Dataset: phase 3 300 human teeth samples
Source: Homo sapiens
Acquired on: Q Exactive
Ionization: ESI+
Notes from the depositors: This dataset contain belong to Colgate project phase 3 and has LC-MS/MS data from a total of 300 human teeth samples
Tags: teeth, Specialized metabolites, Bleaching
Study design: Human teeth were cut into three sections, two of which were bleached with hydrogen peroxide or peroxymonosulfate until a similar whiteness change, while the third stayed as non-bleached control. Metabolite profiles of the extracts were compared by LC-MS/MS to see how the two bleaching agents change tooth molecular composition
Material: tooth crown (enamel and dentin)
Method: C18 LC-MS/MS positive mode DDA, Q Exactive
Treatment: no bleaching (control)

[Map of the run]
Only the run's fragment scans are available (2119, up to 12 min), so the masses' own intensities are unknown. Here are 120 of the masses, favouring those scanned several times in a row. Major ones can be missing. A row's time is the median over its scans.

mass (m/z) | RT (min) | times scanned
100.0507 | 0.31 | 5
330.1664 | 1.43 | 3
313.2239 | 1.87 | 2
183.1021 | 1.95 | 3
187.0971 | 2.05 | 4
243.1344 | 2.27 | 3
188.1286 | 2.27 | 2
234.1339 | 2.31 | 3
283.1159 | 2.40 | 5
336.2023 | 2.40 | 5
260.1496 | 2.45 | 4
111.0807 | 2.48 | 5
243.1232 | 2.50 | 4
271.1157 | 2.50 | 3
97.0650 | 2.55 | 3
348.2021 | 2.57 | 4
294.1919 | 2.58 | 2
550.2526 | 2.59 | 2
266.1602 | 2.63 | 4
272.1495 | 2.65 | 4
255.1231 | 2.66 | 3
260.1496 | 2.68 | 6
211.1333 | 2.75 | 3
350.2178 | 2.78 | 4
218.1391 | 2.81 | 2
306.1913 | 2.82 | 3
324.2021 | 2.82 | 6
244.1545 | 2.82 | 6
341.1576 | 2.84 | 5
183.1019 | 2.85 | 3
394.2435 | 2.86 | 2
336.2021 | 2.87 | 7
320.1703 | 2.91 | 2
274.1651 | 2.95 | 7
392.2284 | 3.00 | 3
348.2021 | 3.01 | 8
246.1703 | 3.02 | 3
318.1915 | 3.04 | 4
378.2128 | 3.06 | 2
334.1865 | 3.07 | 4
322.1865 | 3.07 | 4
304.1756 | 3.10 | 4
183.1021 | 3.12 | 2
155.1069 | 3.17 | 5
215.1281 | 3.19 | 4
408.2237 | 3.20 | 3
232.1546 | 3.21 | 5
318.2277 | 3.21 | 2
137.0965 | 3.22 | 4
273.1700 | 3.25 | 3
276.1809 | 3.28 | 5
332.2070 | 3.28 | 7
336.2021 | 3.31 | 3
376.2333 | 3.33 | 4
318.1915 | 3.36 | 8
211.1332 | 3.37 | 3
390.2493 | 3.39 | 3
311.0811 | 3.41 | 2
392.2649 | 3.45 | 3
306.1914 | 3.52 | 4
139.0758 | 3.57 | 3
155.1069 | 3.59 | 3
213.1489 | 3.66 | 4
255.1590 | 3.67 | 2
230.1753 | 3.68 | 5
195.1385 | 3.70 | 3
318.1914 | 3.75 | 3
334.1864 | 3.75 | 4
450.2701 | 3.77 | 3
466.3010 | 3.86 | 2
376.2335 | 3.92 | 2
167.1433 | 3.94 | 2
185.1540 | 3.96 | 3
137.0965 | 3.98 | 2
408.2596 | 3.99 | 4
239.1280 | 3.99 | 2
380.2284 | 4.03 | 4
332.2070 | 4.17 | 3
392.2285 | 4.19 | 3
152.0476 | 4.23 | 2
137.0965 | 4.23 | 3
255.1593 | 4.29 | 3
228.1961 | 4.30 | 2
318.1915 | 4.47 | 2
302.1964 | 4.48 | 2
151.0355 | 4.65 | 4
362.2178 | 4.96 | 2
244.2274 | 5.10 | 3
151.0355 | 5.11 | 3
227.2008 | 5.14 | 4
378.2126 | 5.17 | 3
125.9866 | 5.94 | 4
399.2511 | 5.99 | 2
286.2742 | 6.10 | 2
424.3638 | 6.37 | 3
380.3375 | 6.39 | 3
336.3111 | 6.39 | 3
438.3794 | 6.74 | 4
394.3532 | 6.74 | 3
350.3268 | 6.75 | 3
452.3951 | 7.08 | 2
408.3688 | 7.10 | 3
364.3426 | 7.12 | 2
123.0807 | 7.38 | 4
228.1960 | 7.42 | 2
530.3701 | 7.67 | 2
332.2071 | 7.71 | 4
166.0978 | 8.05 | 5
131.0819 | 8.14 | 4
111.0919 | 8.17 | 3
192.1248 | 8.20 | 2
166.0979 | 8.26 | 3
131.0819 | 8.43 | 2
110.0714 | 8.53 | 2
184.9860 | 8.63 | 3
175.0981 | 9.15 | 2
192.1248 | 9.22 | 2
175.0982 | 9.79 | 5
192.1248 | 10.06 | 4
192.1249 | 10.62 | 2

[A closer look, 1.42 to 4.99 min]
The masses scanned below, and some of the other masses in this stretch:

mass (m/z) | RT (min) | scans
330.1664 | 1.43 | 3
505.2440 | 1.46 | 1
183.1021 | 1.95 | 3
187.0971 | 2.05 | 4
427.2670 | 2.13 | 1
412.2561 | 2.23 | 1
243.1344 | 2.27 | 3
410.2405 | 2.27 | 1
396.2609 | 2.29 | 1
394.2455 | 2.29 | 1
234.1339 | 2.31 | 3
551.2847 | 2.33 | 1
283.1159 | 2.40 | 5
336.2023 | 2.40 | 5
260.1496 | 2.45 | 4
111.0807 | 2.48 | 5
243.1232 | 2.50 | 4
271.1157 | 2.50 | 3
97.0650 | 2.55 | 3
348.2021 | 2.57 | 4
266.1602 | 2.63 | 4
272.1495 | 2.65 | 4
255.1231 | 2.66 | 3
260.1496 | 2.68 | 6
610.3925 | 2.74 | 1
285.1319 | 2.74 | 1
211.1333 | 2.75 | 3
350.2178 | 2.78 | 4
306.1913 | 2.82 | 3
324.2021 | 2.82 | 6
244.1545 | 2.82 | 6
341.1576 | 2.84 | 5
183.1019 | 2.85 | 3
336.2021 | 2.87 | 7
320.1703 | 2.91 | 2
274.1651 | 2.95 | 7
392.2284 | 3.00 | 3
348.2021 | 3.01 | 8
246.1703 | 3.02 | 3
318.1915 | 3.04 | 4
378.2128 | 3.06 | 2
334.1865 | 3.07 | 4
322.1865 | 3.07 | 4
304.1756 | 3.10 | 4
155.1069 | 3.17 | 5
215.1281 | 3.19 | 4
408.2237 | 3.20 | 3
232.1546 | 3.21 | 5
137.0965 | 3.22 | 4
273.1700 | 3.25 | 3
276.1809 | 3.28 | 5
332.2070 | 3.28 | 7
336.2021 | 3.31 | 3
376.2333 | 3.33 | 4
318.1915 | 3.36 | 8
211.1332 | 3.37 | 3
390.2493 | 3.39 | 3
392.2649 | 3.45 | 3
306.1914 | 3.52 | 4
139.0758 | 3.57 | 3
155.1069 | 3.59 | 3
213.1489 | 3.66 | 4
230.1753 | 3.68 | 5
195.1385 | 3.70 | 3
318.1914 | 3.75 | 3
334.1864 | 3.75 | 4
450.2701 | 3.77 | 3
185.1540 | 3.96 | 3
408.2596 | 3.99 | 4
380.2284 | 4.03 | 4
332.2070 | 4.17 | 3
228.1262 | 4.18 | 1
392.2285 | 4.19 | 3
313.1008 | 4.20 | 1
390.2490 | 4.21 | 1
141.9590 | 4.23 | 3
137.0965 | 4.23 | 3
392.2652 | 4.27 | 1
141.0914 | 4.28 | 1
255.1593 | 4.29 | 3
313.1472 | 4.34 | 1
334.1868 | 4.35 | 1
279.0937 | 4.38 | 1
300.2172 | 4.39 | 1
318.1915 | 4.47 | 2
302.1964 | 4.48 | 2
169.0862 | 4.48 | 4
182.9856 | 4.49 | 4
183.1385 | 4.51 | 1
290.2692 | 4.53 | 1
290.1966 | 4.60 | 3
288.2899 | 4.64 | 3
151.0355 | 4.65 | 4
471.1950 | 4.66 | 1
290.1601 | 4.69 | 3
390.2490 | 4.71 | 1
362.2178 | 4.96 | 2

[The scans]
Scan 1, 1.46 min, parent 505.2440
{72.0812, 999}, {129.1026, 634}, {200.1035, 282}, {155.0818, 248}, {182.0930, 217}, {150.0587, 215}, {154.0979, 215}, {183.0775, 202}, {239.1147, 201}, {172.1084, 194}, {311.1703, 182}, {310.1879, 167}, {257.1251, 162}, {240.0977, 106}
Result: Small ions: 172.1084 C7H14N3O2+, 155.0818 C7H11N2O2+, 154.0979 C7H12N3O+, 129.1026 C6H13N2O+, 72.0812 C4H10N+.

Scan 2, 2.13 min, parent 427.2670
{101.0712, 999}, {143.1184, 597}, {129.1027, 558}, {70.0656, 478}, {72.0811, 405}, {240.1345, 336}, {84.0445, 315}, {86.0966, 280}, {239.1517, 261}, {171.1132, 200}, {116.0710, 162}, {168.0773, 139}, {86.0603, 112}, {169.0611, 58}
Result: Small ions: 171.1132 C8H15N2O2+, 169.0611 C7H9N2O3+, 168.0773 C7H10N3O2+, 143.1184 C7H15N2O+, 129.1027 C6H13N2O+, 116.0710 C5H10NO2+, 101.0712 C4H9N2O+, 86.0966 C5H12N+, 86.0603 C4H8NO+, 84.0445 C4H6NO+, 72.0811 C4H10N+, 70.0656 C4H8N+. Commonly read as 86.0966 (leucine or isoleucine immonium), 84.0445 (glutamate or glutamine fragment), 70.0656 (proline immonium), though other structures fit. Candidate ion formulas, none certain: C19H35N6O5+ 0.20.

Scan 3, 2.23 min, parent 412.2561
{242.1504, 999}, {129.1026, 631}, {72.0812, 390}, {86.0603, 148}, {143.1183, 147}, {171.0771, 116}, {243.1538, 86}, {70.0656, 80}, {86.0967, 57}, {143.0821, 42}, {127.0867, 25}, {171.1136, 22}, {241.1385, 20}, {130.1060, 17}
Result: Candidate ion formulas, none certain: C19H34N5O5+ 0.58. Top candidate: [M+H]+ of C19H33N5O5. Under C19H34N5O5+: fragments: 242.1504 C11H20N3O3+, 171.0771 C7H11N2O3+, 143.1183 C7H15N2O+, 143.0821 C6H11N2O2+, 129.1026 C6H13N2O+, 86.0967 C5H12N+, 86.0603 C4H8NO+, 72.0812 C4H10N+, 70.0656 C4H8N+.

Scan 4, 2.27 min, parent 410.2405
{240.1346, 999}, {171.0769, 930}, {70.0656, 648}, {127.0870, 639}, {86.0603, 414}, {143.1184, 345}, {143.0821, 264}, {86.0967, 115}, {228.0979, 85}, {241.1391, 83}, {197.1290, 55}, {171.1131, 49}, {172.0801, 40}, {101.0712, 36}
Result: Likely formula C19H31N5O5 ([M+H]+, ion C19H32N5O5+). (p = 0.78). Class: Carboxylic acids and derivatives.
Peaks: 240.1346: C11H18N3O3+ loss of C8H14N2O2; 228.0979: C9H14N3O4+ loss of C10H18N2O; 197.1290: C10H17N2O2+; 171.1131: C8H15N2O2+; 171.0769: C7H11N2O3+; 143.1184: C7H15N2O+; 143.0821: C6H11N2O2+; 127.0870: C6H11N2O+; 86.0967: C5H12N+; 86.0603: C4H8NO+; 70.0656: C4H8N+

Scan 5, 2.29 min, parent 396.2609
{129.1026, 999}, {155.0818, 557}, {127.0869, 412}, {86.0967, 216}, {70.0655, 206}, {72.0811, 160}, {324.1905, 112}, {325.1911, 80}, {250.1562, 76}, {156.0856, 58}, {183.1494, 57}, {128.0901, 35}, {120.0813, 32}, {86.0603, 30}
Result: Likely formula C19H33N5O4 ([M+H]+, ion C19H34N5O4+). (p = 0.72).
Peaks: 250.1562: C13H20N3O2+ loss of C6H14N2O2; 183.1494: C10H19N2O+; 155.0818: C7H11N2O2+; 129.1026: C6H13N2O+; 127.0869: C6H11N2O+; 86.0967: C5H12N+; 72.0811: C4H10N+; 70.0655: C4H8N+

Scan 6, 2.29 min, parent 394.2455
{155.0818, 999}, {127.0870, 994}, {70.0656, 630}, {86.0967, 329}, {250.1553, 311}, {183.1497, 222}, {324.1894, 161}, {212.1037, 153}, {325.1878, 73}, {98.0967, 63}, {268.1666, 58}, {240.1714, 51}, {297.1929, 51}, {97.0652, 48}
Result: Ion formula probably C19H32N5O4+. (p = 0.56).
Possible structures for C19H31N5O4 [M+H]+ (probability): CC(=O)N1CCN(C(=O)NC2CCCCC2)CC1C(=O)NC1CCCNC1=O (0.14); not listed (0.86)
Peaks: 325.1878: C15H25N4O4+ loss of C4H7N; 297.1929: C14H25N4O3+ loss of C5H7NO; 268.1666: C13H22N3O3+ loss of C6H10N2O; 250.1553: C13H20N3O2+ loss of C6H12N2O2; 240.1714: C12H22N3O2+ loss of C7H10N2O2; 212.1037: C9H14N3O3+ loss of C10H18N2O; 183.1497: C10H19N2O+; 155.0818: C7H11N2O2+; 127.0870: C6H11N2O+; 98.0967: C6H12N+; 97.0652: C6H9O+; 86.0967: C5H12N+; 70.0656: C4H8N+

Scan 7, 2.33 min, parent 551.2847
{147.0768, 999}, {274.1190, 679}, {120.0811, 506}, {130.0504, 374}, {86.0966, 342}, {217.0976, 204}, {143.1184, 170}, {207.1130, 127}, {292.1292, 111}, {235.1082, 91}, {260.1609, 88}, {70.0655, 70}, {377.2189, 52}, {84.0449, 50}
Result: Ion formula probably C25H39N6O8+. The call may need more than this one scan. (p = 0.73).
Peaks: 292.1292: C14H18N3O4+; 274.1190: C14H16N3O3+; 260.1609: C11H22N3O4+; 235.1082: C12H15N2O3+; 217.0976: C12H13N2O2+; 207.1130: C11H15N2O2+; 147.0768: C5H11N2O3+; 143.1184: C7H15N2O+; 130.0504: C5H8NO3+; 120.0811: C8H10N+; 86.0966: C5H12N+; 84.0449: C4H6NO+; 70.0655: C4H8N+

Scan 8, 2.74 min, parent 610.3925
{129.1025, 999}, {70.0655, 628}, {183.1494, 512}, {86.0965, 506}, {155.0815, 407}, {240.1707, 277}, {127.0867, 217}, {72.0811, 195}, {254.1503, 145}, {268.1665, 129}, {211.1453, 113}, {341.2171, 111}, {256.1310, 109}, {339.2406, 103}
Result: Ion formula probably C26H58NO14+. What was isolated is the M+2 isotope of that ion.

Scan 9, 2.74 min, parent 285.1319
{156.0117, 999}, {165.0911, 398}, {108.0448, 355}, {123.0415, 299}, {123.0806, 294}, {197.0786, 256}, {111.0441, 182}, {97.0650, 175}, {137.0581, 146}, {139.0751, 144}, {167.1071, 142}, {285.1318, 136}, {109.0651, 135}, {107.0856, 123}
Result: Losses from the precursor: C6H10O4 to 139.0751. Small ions: 111.0441 C6H7O2+, 109.0651 C7H9O+, 108.0448 C6H6NO+, 107.0856 C8H11+, 97.0650 C6H9O+.

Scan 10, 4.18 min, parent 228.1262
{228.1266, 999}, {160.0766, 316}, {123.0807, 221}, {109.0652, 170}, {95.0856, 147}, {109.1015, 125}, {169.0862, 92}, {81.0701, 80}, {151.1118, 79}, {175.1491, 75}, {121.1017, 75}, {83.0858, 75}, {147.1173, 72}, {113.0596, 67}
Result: Small ions: 151.1118 C10H15O+, 147.1173 C11H15+, 121.1017 C9H13+, 109.1015 C8H13+, 95.0856 C7H11+, 83.0858 C6H11+, 81.0701 C6H9+.

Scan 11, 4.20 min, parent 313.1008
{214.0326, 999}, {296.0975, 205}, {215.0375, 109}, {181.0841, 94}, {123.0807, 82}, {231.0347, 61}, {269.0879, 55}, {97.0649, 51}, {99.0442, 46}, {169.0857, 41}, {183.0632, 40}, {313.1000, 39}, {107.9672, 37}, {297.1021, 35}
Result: Ion formula probably C17H17N2O2S+. (p = 0.67).
Peaks: 313.1000: C17H17N2O2S+ (precursor); 296.0975: C17H16N2OS+•; 214.0326: C12H8NOS+ loss of C5H9NO; 99.0442: C5H7O2+; 97.0649: C6H9O+

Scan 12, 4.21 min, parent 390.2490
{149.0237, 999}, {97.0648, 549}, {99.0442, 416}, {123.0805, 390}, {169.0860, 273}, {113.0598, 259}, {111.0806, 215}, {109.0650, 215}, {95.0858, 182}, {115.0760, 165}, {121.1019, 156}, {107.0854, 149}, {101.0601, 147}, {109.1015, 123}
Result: Ion formula probably C19H36NO7+. This scan alone may not settle the call. (p = 0.80).
Peaks: 169.0860: C9H13O3+; 149.0237: C8H5O3+; 121.1019: C9H13+; 115.0760: C6H11O2+; 113.0598: C6H9O2+; 111.0806: C7H11O+; 109.1015: C8H13+; 109.0650: C7H9O+; 107.0854: C8H11+; 101.0601: C5H9O2+; 99.0442: C5H7O2+; 97.0648: C6H9O+; 95.0858: C7H11+

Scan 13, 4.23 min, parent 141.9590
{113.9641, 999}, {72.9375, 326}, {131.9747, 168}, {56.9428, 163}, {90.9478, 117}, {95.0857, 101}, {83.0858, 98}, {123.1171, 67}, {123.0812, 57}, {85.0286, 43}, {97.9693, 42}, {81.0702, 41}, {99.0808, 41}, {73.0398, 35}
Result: Probably not a sample metabolite as such: iron adduct ion, FeC3H4NO2+. (p = 0.97)

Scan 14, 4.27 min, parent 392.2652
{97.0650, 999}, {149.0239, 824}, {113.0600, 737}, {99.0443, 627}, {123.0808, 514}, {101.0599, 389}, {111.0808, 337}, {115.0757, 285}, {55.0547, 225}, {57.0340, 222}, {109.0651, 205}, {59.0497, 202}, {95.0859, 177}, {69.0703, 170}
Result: Likely formula C19H34O7 ([M+NH4]+, ion C19H38NO7+). (p = 0.88).
Peaks: 149.0239: C8H5O3+; 115.0757: C6H11O2+; 113.0600: C6H9O2+; 111.0808: C7H11O+; 109.0651: C7H9O+; 101.0599: C5H9O2+; 99.0443: C5H7O2+; 97.0650: C6H9O+; 95.0859: C7H11+; 69.0703: C5H9+; 59.0497: C3H7O+; 57.0340: C3H5O+; 55.0547: C4H7+

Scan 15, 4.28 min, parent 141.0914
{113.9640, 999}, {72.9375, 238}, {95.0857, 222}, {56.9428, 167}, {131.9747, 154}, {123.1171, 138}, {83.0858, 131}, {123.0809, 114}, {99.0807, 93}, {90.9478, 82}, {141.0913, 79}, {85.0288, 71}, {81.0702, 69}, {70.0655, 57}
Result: Likely formula C8H12O2 ([M+H]+, ion C8H13O2+). Some main peaks are unassigned, so the spectrum may be mixed.

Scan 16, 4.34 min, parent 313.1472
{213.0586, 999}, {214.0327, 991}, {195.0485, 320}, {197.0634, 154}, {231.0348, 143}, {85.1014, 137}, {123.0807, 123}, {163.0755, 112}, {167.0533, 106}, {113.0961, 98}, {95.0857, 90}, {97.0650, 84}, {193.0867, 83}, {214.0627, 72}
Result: Small ions: 113.0961 C7H13O+, 97.0650 C6H9O+, 95.0857 C7H11+, 85.1014 C6H13+.

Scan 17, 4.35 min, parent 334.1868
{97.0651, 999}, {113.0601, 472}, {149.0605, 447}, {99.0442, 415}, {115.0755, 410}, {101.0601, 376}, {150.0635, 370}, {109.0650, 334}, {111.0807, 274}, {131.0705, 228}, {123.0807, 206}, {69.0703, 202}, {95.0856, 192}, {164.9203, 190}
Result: Likely formula C15H24O7 ([M+NH4]+, ion C15H28NO7+). (p = 0.88).
Possible structures for C15H24O7 [M+NH4]+ (probability): CC1(C)OCC(C2OC(C)(C)OC2C2OC(C)(C)OC2=O)O1 (0.11); not listed (0.89)
Peaks: 149.0605: C9H9O2+; 131.0705: C6H11O3+; 115.0755: C6H11O2+; 113.0601: C6H9O2+; 111.0807: C7H11O+; 109.0650: C7H9O+; 101.0601: C5H9O2+; 99.0442: C5H7O2+; 97.0651: C6H9O+; 95.0856: C7H11+; 69.0703: C5H9+

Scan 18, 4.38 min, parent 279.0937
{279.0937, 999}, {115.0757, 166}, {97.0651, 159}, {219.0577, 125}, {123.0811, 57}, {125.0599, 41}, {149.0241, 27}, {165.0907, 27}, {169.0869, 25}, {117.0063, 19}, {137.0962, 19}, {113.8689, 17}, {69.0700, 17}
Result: The ion is C18H16OP+.

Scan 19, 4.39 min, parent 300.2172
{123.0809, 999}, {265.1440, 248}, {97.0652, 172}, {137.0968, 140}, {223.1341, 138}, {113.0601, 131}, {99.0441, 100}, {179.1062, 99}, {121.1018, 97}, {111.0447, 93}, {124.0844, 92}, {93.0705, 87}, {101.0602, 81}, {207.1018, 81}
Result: Ion formula probably C16H30NO4+. (p = 0.85).
Peaks: 223.1341: C13H19O3+; 137.0968: C9H13O+ loss of C7H17NO3; 121.1018: C9H13+ loss of C7H17NO4; 113.0601: C6H9O2+ loss of C10H21NO2; 111.0447: C6H7O2+ loss of C10H23NO2; 101.0602: C5H9O2+ loss of C11H21NO2; 99.0441: C5H7O2+; 97.0652: C6H9O+; 93.0705: C7H9+

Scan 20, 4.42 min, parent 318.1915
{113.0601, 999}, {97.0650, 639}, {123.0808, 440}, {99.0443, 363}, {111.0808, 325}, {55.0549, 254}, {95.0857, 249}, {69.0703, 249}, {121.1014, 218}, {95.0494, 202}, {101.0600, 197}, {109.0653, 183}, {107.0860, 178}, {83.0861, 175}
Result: Likely formula C15H24O6 ([M+NH4]+, ion C15H28NO6+). (p = 0.85).
Peaks: 121.1014: C9H13+ loss of C6H15NO6; 113.0601: C6H9O2+; 111.0808: C7H11O+; 109.0653: C7H9O+; 107.0860: C8H11+; 101.0600: C5H9O2+; 99.0443: C5H7O2+; 97.0650: C6H9O+; 95.0857: C7H11+; 95.0494: C6H7O+; 83.0861: C6H11+; 69.0703: C5H9+; 55.0549: C4H7+

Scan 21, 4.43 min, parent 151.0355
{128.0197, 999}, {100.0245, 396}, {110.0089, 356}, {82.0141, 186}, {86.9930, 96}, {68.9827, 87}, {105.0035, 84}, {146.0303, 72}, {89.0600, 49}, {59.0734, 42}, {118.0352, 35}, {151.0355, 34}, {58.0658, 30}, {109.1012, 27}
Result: Probably not a sample metabolite as such: magnesium adduct ion, MgC5H7N2O2+. (p = 0.79)

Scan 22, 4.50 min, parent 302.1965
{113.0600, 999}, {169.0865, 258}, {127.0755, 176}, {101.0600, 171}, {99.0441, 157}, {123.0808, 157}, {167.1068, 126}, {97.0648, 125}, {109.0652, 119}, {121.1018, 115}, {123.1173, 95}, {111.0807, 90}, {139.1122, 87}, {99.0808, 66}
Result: The ion is C15H28NO5+. (p = 1.00).
Peaks: 169.0865: C9H13O3+ loss of C6H15NO2; 167.1068: C10H15O2+ loss of C5H13NO3; 139.1122: C9H15O+ loss of C6H13NO4; 127.0755: C7H11O2+ loss of C8H17NO3; 123.1173: C9H15+ loss of C6H13NO5; 121.1018: C9H13+ loss of C6H15NO5; 113.0600: C6H9O2+ loss of C9H19NO3; 111.0807: C7H11O+ loss of C8H17NO4; 109.0652: C7H9O+ loss of C8H19NO4; 101.0600: C5H9O2+; 99.0808: C6H11O+; 99.0441: C5H7O2+; 97.0648: C6H9O+

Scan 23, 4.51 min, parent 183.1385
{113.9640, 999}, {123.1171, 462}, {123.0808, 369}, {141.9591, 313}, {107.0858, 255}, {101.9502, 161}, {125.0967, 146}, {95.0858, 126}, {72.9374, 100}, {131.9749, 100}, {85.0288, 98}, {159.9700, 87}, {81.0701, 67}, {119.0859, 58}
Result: Likely formula C11H18O2 ([M+H]+, ion C11H19O2+). Some main peaks are unassigned, so the spectrum may be mixed.

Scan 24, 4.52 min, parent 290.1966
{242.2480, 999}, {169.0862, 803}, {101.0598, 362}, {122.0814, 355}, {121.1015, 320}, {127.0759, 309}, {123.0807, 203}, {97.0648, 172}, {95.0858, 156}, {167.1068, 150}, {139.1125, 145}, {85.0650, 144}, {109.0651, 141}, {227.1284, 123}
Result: Ion formula probably C14H28NO5+. (p = 0.75).
Peaks: 227.1284: C12H19O4+; 139.1125: C9H15O+ loss of C5H13NO4; 127.0759: C7H11O2+ loss of C7H17NO3; 121.1015: C9H13+; 109.0651: C7H9O+; 101.0598: C5H9O2+ loss of C9H19NO3; 97.0648: C6H9O+ loss of C8H19NO4; 95.0858: C7H11+ loss of C7H17NO5; 85.0650: C5H9O+

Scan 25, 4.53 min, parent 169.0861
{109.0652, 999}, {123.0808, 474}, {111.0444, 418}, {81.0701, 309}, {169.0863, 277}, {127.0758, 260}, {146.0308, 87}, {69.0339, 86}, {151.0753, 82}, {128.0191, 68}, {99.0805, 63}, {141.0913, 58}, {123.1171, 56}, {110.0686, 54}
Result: The ion is C9H13O3+. (p = 1.00).
Peaks: 169.0863: C9H13O3+ (precursor); 151.0753: C9H11O2+ loss of H2O; 141.0913: C8H13O2+ loss of CO; 127.0758: C7H11O2+ loss of C2H2O; 111.0444: C6H7O2+ loss of C3H6O; 109.0652: C7H9O+ loss of C2H4O2; 99.0805: C6H11O+ loss of C3H2O2; 81.0701: C6H9+ loss of C3H4O3; 69.0339: C4H5O+ loss of C5H8O2

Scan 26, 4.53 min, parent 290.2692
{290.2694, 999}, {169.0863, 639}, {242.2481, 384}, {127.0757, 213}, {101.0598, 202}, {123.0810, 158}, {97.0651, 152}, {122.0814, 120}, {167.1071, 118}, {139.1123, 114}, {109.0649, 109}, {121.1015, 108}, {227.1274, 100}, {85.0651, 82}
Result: Likely formula C16H35NO3 ([M+H]+, ion C16H36NO3+). (p = 0.84).
Possible structures for C16H35NO3 [M+H]+ (probability): N,N-bis(2-hydroxyethyl)dodecan-1-amine oxide, CCCCCCCCCCCC[N+]([O-])(CCO)CCO (0.21); not listed (0.79)
Peaks: 290.2694: C16H36NO3+ (precursor); 242.2481: C15H32NO+ loss of CH4O2; 139.1123: C9H15O+; 127.0757: C7H11O2+; 122.0814: C4H12NO3+ loss of C12H24; 121.1015: C9H13+; 109.0649: C7H9O+; 101.0598: C5H9O2+; 97.0651: C6H9O+; 85.0651: C5H9O+

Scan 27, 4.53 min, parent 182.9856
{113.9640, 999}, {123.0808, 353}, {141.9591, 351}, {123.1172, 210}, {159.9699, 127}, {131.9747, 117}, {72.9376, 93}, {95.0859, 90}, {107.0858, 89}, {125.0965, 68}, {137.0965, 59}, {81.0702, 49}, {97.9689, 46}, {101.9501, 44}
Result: Probably not a sample metabolite as such: iron adduct ion, FeC5H7N2O2+. (p = 0.75)

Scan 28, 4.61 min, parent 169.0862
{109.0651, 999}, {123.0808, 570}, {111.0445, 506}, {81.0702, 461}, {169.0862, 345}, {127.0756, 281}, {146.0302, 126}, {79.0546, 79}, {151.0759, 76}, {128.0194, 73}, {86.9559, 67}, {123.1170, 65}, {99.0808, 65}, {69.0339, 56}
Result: The ion is C9H13O3+. (p = 1.00).
Peaks: 169.0862: C9H13O3+ (precursor); 151.0759: C9H11O2+ loss of H2O; 127.0756: C7H11O2+ loss of C2H2O; 111.0445: C6H7O2+ loss of C3H6O; 109.0651: C7H9O+ loss of C2H4O2; 99.0808: C6H11O+ loss of C3H2O2; 81.0702: C6H9+ loss of C3H4O3; 79.0546: C6H7+ loss of C3H6O3; 69.0339: C4H5O+ loss of C5H8O2

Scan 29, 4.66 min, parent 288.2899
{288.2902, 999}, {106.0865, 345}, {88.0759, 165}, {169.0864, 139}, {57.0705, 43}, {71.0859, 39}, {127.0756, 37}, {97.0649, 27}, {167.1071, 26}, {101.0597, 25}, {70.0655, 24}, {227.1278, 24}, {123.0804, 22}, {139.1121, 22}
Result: The ion is C17H38NO2+. (p = 1.00).
Peaks: 288.2902: C17H38NO2+ (precursor); 139.1121: C9H15O+; 101.0597: C5H9O2+; 97.0649: C6H9O+; 71.0859: C5H11+; 57.0705: C4H9+

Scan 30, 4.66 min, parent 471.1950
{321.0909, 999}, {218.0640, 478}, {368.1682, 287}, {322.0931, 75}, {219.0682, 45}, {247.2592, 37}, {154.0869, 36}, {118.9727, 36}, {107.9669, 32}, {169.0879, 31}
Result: Likely formula C25H30N2O5S ([M+H]+, ion C25H31N2O5S+). (p = 0.83). Class: Carboxylic acids and derivatives.
Peaks: 368.1682: C22H26NO2S+ loss of C3H5NO3; 321.0909: C15H17N2O4S+ loss of C10H14O; 218.0640: C12H12NOS+

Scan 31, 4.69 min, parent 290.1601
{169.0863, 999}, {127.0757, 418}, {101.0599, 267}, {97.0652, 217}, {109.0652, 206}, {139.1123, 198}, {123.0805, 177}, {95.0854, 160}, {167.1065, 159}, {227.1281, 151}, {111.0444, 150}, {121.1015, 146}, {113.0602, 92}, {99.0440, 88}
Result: The ion is C13H24NO6+. (p = 0.98).
Peaks: 227.1281: C12H19O4+ loss of CH5NO2; 169.0863: C9H13O3+ loss of C4H11NO3; 167.1065: C10H15O2+ loss of C3H9NO4; 139.1123: C9H15O+ loss of C4H9NO5; 127.0757: C7H11O2+ loss of C6H13NO4; 121.1015: C9H13+ loss of C4H11NO6; 113.0602: C6H9O2+ loss of C7H15NO4; 111.0444: C6H7O2+ loss of C7H17NO4; 109.0652: C7H9O+ loss of C6H15NO5; 101.0599: C5H9O2+ loss of C8H15NO4; 99.0440: C5H7O2+ loss of C8H17NO4; 97.0652: C6H9O+ loss of C7H15NO5; 95.0854: C7H11+ loss of C6H13NO6

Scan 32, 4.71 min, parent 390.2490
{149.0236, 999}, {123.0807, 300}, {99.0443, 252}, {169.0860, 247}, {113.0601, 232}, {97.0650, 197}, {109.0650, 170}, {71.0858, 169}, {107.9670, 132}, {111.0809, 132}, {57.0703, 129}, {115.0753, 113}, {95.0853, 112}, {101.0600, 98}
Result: Ion formula probably C19H36NO7+. (p = 0.81).
Peaks: 169.0860: C9H13O3+; 149.0236: C8H5O3+; 115.0753: C6H11O2+; 113.0601: C6H9O2+; 111.0809: C7H11O+; 109.0650: C7H9O+; 101.0600: C5H9O2+; 99.0443: C5H7O2+; 97.0650: C6H9O+; 95.0853: C7H11+; 71.0858: C5H11+; 57.0703: C4H9+

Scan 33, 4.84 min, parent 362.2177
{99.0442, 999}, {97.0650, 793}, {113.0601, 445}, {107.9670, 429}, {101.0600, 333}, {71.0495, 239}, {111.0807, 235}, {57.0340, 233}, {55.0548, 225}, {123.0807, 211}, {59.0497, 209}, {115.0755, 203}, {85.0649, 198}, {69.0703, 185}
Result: Ion formula probably C17H32NO7+. (p = 0.67).
Peaks: 115.0755: C6H11O2+; 113.0601: C6H9O2+; 111.0807: C7H11O+; 101.0600: C5H9O2+; 99.0442: C5H7O2+; 97.0650: C6H9O+; 85.0649: C5H9O+; 71.0495: C4H7O+; 69.0703: C5H9+; 59.0497: C3H7O+; 57.0340: C3H5O+; 55.0548: C4H7+

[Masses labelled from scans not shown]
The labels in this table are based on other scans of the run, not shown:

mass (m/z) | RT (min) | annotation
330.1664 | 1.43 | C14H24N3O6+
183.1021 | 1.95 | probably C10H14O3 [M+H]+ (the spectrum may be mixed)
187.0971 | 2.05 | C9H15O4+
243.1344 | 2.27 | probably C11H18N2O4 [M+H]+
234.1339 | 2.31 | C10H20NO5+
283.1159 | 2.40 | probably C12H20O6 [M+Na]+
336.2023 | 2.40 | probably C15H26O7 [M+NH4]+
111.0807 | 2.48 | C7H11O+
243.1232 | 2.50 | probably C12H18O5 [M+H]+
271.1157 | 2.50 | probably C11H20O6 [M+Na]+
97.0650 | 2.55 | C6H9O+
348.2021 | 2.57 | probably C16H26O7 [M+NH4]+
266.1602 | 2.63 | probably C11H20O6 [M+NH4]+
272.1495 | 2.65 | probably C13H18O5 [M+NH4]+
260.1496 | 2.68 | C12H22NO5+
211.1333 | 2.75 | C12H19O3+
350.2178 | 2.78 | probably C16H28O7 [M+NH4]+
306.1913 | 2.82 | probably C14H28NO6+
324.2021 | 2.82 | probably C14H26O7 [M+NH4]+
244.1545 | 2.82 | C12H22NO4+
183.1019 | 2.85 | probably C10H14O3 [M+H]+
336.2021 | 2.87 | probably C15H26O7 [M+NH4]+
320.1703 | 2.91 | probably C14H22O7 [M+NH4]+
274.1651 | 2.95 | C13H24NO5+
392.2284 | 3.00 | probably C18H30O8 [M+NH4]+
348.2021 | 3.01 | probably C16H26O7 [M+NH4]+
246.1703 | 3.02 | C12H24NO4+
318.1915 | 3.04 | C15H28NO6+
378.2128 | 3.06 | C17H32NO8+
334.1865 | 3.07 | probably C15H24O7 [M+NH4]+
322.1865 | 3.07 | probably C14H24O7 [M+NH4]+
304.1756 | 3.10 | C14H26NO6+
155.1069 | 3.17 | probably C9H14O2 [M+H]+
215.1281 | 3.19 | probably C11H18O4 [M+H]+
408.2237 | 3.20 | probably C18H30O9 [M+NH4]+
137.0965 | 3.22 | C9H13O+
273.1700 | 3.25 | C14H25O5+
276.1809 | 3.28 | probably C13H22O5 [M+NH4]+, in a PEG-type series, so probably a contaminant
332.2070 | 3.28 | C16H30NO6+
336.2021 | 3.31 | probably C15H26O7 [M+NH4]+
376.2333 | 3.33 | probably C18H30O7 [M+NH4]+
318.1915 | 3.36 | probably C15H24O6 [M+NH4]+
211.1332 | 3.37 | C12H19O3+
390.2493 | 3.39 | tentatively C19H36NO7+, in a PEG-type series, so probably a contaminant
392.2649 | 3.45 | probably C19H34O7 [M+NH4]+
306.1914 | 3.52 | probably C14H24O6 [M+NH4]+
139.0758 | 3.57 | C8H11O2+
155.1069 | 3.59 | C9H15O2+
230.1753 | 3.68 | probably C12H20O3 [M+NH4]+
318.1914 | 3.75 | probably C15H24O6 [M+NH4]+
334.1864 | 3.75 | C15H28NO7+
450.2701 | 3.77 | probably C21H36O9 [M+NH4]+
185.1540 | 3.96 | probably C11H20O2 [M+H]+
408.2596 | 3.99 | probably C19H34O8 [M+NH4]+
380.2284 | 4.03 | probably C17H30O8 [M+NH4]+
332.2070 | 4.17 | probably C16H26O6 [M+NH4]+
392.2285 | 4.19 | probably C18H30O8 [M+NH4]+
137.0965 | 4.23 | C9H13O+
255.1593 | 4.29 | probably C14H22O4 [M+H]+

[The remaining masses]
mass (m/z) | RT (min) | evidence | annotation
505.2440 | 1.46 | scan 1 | unknown
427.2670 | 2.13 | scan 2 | unknown
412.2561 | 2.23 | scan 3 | unknown
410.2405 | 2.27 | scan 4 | probably C19H31N5O5 [M+H]+
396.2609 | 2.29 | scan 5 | probably C19H33N5O4 [M+H]+
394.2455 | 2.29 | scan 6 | tentatively C19H32N5O4+
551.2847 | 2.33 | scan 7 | tentatively C25H39N6O8+
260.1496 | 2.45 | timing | probably [M+NH4]+ of the molecule that gives 243.1232 (C12H18O5)
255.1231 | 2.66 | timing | probably [M+H]+ of the molecule that gives 272.1495 (C13H18O5)
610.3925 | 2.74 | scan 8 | perhaps an isotope peak of C26H58NO14+
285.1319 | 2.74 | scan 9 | unknown
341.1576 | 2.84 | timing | probably [M+Na]+ of the molecule that gives 336.2021 (C15H26O7)
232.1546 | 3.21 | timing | probably [M+NH4]+ of the molecule that gives 215.1281 (C11H18O4)
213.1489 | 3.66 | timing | probably [M+H]+ of the molecule that gives 230.1753 (C12H20O3)
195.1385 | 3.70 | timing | probably [M+H-H2O]+ of the molecule that gives 230.1753 (C12H20O3)
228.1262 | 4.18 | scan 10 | unknown
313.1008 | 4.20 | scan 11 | tentatively C17H17N2O2S+
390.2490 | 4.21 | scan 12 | tentatively C19H36NO7+
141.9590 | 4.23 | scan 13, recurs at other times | probably an iron adduct ion (perhaps background, or a peak's tail)
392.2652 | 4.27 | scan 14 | probably C19H34O7 [M+NH4]+
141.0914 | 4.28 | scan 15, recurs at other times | probably C8H12O2 [M+H]+ (the spectrum may be mixed) (perhaps background, or a peak's tail)
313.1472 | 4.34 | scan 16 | unknown
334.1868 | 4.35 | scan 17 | probably C15H24O7 [M+NH4]+
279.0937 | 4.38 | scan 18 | probably C18H16OP+
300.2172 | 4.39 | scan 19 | tentatively C16H30NO4+
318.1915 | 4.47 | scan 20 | probably C15H24O6 [M+NH4]+
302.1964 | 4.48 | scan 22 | C15H28NO5+
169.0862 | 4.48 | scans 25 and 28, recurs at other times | C9H13O3+ (perhaps background, or a peak's tail)
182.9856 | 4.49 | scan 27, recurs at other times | probably an iron adduct ion (perhaps background, or a peak's tail)
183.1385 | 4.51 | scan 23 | probably C11H18O2 [M+H]+ (the spectrum may be mixed)
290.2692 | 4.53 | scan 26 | probably C16H35NO3 [M+H]+
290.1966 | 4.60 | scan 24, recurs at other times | tentatively C14H28NO5+ (perhaps background, or a peak's tail)
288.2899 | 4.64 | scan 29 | C17H38NO2+
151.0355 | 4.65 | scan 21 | probably a magnesium adduct ion
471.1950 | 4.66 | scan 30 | probably C25H30N2O5S [M+H]+
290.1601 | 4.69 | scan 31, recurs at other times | C13H24NO6+ (perhaps background, or a peak's tail)
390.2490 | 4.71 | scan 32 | tentatively C19H36NO7+
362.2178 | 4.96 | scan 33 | tentatively C17H32NO7+

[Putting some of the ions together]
- At 2.50 min, 2 masses probably come from one molecule, C12H18O5: 243.1232 [M+H]+ and 260.1496 [M+NH4]+.
- At 2.65 min, 2 masses probably come from one molecule, C13H18O5: 272.1495 [M+NH4]+ and 255.1231 [M+H]+.
- At 2.87 min, 2 masses probably come from one molecule, C15H26O7: 336.2021 [M+NH4]+ and 341.1576 [M+Na]+.
- At 3.19 min, 2 masses probably come from one molecule, C11H18O4: 215.1281 [M+H]+ and 232.1546 [M+NH4]+.
- At 3.68 min, 3 masses probably come from one molecule, C12H20O3: 230.1753 [M+NH4]+, 213.1489 [M+H]+ and 195.1385 [M+H-H2O]+.